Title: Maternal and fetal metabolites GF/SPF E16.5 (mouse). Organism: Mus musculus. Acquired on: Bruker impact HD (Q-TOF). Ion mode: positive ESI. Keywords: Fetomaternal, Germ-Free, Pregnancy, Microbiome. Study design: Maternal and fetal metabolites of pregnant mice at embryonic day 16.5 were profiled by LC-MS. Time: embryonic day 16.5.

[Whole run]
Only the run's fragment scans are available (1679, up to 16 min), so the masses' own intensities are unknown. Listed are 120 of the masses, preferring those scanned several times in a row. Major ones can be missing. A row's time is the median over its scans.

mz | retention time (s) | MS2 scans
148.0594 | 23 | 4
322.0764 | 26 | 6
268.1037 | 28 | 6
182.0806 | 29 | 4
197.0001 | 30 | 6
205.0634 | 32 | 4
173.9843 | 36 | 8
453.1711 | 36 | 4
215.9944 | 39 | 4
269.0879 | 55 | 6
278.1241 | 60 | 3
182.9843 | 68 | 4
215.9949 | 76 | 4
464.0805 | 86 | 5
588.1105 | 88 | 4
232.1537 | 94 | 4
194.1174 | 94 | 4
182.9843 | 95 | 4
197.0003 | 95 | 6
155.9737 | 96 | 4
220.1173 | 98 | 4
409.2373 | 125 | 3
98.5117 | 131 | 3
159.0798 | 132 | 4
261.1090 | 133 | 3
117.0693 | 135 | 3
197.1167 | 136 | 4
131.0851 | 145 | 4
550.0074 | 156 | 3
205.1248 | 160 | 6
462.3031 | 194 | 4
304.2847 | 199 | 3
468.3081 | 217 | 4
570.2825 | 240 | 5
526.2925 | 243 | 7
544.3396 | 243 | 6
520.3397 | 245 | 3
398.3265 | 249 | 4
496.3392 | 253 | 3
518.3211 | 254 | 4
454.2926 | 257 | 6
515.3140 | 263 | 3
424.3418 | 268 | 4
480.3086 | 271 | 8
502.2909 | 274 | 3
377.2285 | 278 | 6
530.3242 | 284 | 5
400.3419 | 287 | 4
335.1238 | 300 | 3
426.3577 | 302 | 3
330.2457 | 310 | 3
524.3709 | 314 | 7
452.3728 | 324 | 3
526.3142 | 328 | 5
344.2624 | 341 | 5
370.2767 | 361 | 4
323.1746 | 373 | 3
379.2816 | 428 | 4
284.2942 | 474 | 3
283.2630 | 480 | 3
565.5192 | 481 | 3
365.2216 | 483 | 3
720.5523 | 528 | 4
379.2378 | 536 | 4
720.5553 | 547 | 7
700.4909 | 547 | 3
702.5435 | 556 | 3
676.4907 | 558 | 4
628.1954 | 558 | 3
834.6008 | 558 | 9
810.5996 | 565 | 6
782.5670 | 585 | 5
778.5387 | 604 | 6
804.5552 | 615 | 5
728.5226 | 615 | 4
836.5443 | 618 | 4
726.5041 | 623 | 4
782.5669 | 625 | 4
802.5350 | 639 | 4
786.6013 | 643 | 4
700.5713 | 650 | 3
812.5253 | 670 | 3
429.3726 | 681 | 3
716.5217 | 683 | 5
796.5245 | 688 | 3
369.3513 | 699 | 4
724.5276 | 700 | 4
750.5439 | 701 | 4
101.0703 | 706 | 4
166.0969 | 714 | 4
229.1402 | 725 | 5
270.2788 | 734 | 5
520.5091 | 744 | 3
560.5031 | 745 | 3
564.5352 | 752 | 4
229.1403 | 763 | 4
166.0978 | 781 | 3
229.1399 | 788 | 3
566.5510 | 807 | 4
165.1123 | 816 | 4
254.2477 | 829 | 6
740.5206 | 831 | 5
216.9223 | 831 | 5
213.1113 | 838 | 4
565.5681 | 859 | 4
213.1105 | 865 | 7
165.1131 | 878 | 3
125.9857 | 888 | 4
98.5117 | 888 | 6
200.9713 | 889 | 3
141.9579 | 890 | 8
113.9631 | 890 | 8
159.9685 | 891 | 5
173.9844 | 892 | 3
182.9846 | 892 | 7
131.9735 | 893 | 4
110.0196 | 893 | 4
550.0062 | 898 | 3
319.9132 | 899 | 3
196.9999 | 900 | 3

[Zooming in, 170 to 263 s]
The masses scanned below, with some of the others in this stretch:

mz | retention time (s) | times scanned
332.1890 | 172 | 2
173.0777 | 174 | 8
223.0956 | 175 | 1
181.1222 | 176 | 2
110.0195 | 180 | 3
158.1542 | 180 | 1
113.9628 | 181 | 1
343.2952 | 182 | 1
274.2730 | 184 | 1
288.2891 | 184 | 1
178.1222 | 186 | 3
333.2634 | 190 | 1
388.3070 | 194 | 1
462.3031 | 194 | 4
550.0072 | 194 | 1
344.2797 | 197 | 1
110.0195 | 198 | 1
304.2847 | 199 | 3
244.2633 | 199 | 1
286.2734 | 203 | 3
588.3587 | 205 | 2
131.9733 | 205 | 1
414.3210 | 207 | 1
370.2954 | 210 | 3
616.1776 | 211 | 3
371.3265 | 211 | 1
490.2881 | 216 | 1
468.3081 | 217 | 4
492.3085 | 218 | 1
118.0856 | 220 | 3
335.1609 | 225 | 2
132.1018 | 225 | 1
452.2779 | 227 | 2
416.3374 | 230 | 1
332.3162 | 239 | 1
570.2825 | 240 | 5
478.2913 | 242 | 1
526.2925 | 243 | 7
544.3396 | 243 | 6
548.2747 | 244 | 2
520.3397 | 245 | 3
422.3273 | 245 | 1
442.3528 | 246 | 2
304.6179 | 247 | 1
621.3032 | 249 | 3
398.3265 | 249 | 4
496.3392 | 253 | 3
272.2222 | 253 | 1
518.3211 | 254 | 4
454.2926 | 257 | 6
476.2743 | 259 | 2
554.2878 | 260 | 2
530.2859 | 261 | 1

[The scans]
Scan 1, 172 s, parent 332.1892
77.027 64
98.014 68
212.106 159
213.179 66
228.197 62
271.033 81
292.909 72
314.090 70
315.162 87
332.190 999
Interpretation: Neutral losses: NH3 to 315.162. Formula: undetermined. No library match.

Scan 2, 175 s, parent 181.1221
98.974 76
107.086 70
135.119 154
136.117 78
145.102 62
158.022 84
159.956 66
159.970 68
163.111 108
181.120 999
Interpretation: Ion C11H17O2+, likely [M+H]+ of C11H16O2; structure open.

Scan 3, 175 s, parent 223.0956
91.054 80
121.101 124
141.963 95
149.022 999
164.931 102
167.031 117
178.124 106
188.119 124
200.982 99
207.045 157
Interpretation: By mass alone: 121.101 C9H13+, 91.054 C7H7+. Formula: undetermined. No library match.

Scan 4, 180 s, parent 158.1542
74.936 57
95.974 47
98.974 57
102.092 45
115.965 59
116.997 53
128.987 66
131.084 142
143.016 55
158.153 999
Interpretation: Tentative composition C9H20NO+. A better scan would help confirm this.

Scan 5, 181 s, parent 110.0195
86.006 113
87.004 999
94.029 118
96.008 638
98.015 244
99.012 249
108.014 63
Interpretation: Likely inorganic or metal-containing ion. A better scan would help confirm this.

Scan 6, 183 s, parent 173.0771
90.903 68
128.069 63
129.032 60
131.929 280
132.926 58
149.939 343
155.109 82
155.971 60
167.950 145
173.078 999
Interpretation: Likely inorganic or metal-containing ion.

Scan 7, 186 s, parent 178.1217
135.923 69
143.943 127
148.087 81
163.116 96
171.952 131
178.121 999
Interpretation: Tentative composition C11H16NO+. A better scan would help confirm this.

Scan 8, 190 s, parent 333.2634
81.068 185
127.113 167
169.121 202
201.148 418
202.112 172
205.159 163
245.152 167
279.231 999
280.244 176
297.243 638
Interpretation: Ion C18H37O5+, likely [M+H]+ of C18H36O5; structure open. Much of the strong signal is not assigned to this ion.

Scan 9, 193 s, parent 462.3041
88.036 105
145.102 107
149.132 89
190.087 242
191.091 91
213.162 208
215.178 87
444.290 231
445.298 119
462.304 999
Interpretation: By mass alone: 149.132 C11H17+. Formula: undetermined. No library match.

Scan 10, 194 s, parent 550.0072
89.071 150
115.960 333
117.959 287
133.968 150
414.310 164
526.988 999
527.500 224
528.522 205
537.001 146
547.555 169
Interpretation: By mass alone: 89.071 C3H9N2O+. Formula: undetermined. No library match.

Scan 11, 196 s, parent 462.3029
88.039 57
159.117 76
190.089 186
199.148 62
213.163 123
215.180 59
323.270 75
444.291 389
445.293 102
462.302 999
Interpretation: Tentative composition C27H44NO3S+.
Fragment ions: 462.302 = C27H44NO3S+ precursor; 444.291 = C27H42NO2S+; 213.163 = C16H21+; 199.148 = C15H19+; 190.089 = C8H16NO2S+; 159.117 = C12H15+; 88.039 = C3H6NO2+

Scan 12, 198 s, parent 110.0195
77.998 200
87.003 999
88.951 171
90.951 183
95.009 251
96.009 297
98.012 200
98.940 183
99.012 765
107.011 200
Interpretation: Likely inorganic or metal-containing ion. A better scan would help confirm this.

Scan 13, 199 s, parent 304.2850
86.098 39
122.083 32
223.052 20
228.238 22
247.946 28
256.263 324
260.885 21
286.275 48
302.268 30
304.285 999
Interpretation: Tentative formulas, best first: C17H38NO3+ 0.27. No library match.

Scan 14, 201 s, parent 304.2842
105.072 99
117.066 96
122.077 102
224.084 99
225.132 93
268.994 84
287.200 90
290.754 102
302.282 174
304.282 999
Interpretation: Tentative composition C17H38NO3+. A better scan would help confirm this.

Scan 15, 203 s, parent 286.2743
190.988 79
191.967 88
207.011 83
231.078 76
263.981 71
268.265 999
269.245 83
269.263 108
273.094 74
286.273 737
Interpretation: Ion formula C17H36NO2+; adduct and structure open. A better scan would help confirm this.

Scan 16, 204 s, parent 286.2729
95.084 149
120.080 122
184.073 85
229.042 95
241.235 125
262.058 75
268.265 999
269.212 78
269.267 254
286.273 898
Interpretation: Ion formula C17H36NO2+; adduct and structure open. A better scan would help confirm this.

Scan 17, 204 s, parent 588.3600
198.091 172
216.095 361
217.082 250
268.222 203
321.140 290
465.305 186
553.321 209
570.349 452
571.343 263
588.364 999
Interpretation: Neutral losses: H2O to 570.349, H2O + NH3 to 553.321. Formula: undetermined. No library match.

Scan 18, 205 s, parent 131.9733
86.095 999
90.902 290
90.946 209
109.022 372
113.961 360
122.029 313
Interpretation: Likely iron adduct ion: FeC2H6NO2+.

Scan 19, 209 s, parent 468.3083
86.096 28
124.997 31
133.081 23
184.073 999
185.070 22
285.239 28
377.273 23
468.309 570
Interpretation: Ion formula C22H47NO7P+; adduct and structure open. Class: Glycerophospholipids. A better scan would help confirm this.
Fragment ions: 468.309 = C22H47NO7P+ precursor; 184.073 = C5H15NO4P+

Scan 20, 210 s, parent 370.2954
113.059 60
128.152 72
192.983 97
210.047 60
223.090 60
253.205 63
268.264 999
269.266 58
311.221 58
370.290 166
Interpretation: Tentative composition C21H40NO4+.

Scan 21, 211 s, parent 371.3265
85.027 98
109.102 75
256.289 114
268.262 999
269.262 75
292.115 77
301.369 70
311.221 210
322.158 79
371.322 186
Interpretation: Tentative composition C21H43N2O3+.
Fragment ions: 371.322 = C21H43N2O3+ precursor; 268.262 = C17H34NO+; 85.027 = C4H5O2+

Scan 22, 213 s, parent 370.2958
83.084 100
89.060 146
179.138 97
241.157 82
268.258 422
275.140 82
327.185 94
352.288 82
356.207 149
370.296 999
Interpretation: Tentative composition C21H40NO4+. A better scan would help confirm this.

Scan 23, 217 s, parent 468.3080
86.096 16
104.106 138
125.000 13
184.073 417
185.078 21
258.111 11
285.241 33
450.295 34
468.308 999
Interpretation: LPC 14:0, C22H46NO7P, [M+H]+; lysophosphatidylcholine by its class-specific fragments.
Fragment ions: 468.308 = C22H47NO7P+ precursor; 450.295 = C22H45NO6P+; 285.241 = C17H33O3+; 184.073 = C5H15NO4P+; 104.106 = C5H14NO+

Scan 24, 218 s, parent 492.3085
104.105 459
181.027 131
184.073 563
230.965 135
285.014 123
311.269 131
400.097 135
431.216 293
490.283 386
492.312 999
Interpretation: Level 3: LPC 16:2 | C24H46NO7P | [M+H]+.
Fragment ions: 492.312 = C24H47NO7P+ precursor; 184.073 = C5H15NO4P+

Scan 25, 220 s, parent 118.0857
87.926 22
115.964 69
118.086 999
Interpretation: Tentative composition C5H12NO2+. A better scan would help confirm this.

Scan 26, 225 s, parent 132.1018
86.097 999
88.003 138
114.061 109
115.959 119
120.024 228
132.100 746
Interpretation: Ion C6H14NO2+, likely [M+H]+ of C6H13NO2; structure open. Class: Carboxylic acids and derivatives.
Fragment ions: 132.100 = C6H14NO2+ precursor; 86.097 = C5H12N+
Chance of each structure for C6H13NO2 [M+H]+: Isoleucine, CCC(C)C(N)C(=O)O: 0.27; Leucine, CC(C)CC(N)C(=O)O: 0.05; other: 0.68

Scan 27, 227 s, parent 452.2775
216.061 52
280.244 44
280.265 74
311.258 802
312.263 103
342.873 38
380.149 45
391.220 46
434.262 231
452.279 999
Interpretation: Lipid: LPE 16:1 (C21H42NO7P, [M+H]+). Double-bond position and branching are not determined.

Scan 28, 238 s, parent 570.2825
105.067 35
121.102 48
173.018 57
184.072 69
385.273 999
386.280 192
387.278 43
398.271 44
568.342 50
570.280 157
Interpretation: Likely the lipid LPS 22:6 (C28H44NO9P, [M+H]+).
Fragment ions: 570.280 = C28H45NO9P+ precursor; 386.280 = C21H41NO3P+; 385.273 = C25H37O3+; 184.072 = C5H15NO4P+

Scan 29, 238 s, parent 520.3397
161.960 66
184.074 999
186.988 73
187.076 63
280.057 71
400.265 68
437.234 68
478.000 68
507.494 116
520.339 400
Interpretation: A weak lead: LPC 18:2, C26H50NO7P, [M+H]+.
Fragment ions: 520.339 = C26H51NO7P+ precursor; 280.057 = C9H15NO7P+

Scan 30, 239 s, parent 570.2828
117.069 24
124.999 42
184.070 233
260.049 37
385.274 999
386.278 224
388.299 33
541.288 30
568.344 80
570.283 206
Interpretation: Ion formula C28H45NO9P+; adduct and structure open. A better scan would help confirm this.

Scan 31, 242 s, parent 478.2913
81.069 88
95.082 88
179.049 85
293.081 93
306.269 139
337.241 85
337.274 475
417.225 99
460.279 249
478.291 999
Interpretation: Tentative composition C23H45NO7P+.

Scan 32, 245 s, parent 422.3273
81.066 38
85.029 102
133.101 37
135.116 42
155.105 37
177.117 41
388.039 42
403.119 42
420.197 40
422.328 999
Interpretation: By mass alone: 135.116 C10H15+, 133.101 C10H13+, 85.029 C4H5O2+. Formula: undetermined. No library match.

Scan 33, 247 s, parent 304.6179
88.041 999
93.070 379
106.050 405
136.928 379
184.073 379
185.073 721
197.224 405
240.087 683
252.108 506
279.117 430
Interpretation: By mass alone: 93.070 C7H9+. Formula: undetermined. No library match.

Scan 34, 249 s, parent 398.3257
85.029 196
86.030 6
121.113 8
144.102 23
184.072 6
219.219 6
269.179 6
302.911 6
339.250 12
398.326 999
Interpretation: CAR 16:1, C23H43NO4, [M+H]+; acylcarnitine by its class-specific fragments. Double-bond position and branching are not determined.
Fragment ions: 398.326 = C23H44NO4+ precursor; 144.102 = C7H14NO2+; 85.029 = C4H5O2+

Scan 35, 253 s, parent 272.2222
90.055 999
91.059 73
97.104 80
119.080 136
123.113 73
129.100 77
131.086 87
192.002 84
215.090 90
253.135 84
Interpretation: Ion C15H30NO3+, likely [M+H]+ of C15H29NO3; structure open. Class: Carboxylic acids and derivatives.
Fragment ions: 131.086 = C10H11+; 90.055 = C3H8NO2+
Chance of each structure for C15H29NO3 [M+H]+: N-Dodecanoyl-N-methylglycine, CCCCCCCCCCCC(=O)N(C)CC(=O)O: 0.13; 3-(dodecanoylamino)propanoic acid, CCCCCCCCCCCC(=O)NCCC(=O)O: 0.05; other: 0.82

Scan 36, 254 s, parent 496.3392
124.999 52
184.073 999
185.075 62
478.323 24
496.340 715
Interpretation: Ion formula C24H51NO7P+; adduct and structure open. Class: Glycerophospholipids.
Fragment ions: 496.340 = C24H51NO7P+ precursor; 184.073 = C5H15NO4P+; 124.999 = C2H6O4P+

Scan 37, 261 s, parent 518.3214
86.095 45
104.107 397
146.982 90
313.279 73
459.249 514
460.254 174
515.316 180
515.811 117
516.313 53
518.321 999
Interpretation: Ion formula C24H50NNaO7P+; adduct and structure open.

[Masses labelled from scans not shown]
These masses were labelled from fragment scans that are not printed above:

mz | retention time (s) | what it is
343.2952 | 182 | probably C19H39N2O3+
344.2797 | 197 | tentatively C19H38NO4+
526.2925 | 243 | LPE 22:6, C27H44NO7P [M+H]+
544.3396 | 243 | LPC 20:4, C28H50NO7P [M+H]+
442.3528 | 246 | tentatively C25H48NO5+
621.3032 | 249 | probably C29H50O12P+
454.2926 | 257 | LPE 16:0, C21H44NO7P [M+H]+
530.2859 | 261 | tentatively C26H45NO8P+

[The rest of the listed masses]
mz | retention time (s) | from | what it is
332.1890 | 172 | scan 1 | no label
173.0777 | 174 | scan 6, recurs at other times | probably an inorganic or metal-containing ion (perhaps background, or a peak's tail)
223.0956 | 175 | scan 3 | no label
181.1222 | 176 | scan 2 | probably C11H16O2 [M+H]+
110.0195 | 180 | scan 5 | probably an inorganic or metal-containing ion
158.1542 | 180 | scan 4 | tentatively C9H20NO+
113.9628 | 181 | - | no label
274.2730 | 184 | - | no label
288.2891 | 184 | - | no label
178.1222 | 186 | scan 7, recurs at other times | tentatively C11H16NO+ (perhaps background, or a peak's tail)
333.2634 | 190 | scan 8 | probably C18H36O5 [M+H]+ (the spectrum may be mixed)
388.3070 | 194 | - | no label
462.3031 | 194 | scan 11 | tentatively C27H44NO3S+
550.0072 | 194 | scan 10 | no label
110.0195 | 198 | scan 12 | probably an inorganic or metal-containing ion
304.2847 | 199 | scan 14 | tentatively C17H38NO3+
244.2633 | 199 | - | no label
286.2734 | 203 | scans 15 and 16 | probably C17H36NO2+
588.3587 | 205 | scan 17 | no label
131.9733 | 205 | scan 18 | probably an iron adduct ion
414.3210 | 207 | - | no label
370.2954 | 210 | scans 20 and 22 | tentatively C21H40NO4+
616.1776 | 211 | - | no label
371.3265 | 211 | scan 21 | tentatively C21H43N2O3+
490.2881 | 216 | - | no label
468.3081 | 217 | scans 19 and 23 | LPC 14:0, C22H46NO7P [M+H]+
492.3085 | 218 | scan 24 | LPC 16:2, C24H46NO7P [M+H]+
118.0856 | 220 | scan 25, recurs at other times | tentatively C5H12NO2+ (perhaps background, or a peak's tail)
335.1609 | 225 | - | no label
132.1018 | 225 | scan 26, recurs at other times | probably C6H13NO2 [M+H]+ (perhaps background, or a peak's tail)
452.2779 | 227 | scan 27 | LPE 16:1, C21H42NO7P [M+H]+
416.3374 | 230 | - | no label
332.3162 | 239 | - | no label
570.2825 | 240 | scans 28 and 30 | likely LPS 22:6, C28H44NO9P [M+H]+
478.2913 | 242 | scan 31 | tentatively C23H45NO7P+
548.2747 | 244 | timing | probably [M+Na]+ of the molecule that gives 526.2925 (LPE 22:6)
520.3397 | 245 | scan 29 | tentatively LPC 18:2, C26H50NO7P [M+H]+
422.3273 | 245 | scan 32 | no label
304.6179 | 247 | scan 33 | no label
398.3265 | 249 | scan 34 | CAR 16:1, C23H43NO4 [M+H]+
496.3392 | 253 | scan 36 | C24H51NO7P+
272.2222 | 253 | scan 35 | probably C15H29NO3 [M+H]+
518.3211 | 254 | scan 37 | probably C24H50NNaO7P+
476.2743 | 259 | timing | probably [M+Na]+ of the molecule that gives 454.2926 (LPE 16:0)
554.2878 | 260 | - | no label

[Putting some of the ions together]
- At 243 s, 2 masses probably come from one molecule, LPE 22:6 (C27H44NO7P): 526.2925 [M+H]+ and 548.2747 [M+Na]+.
- At 257 s, 2 masses probably come from one molecule, LPE 16:0 (C21H44NO7P): 454.2926 [M+H]+ and 476.2743 [M+Na]+.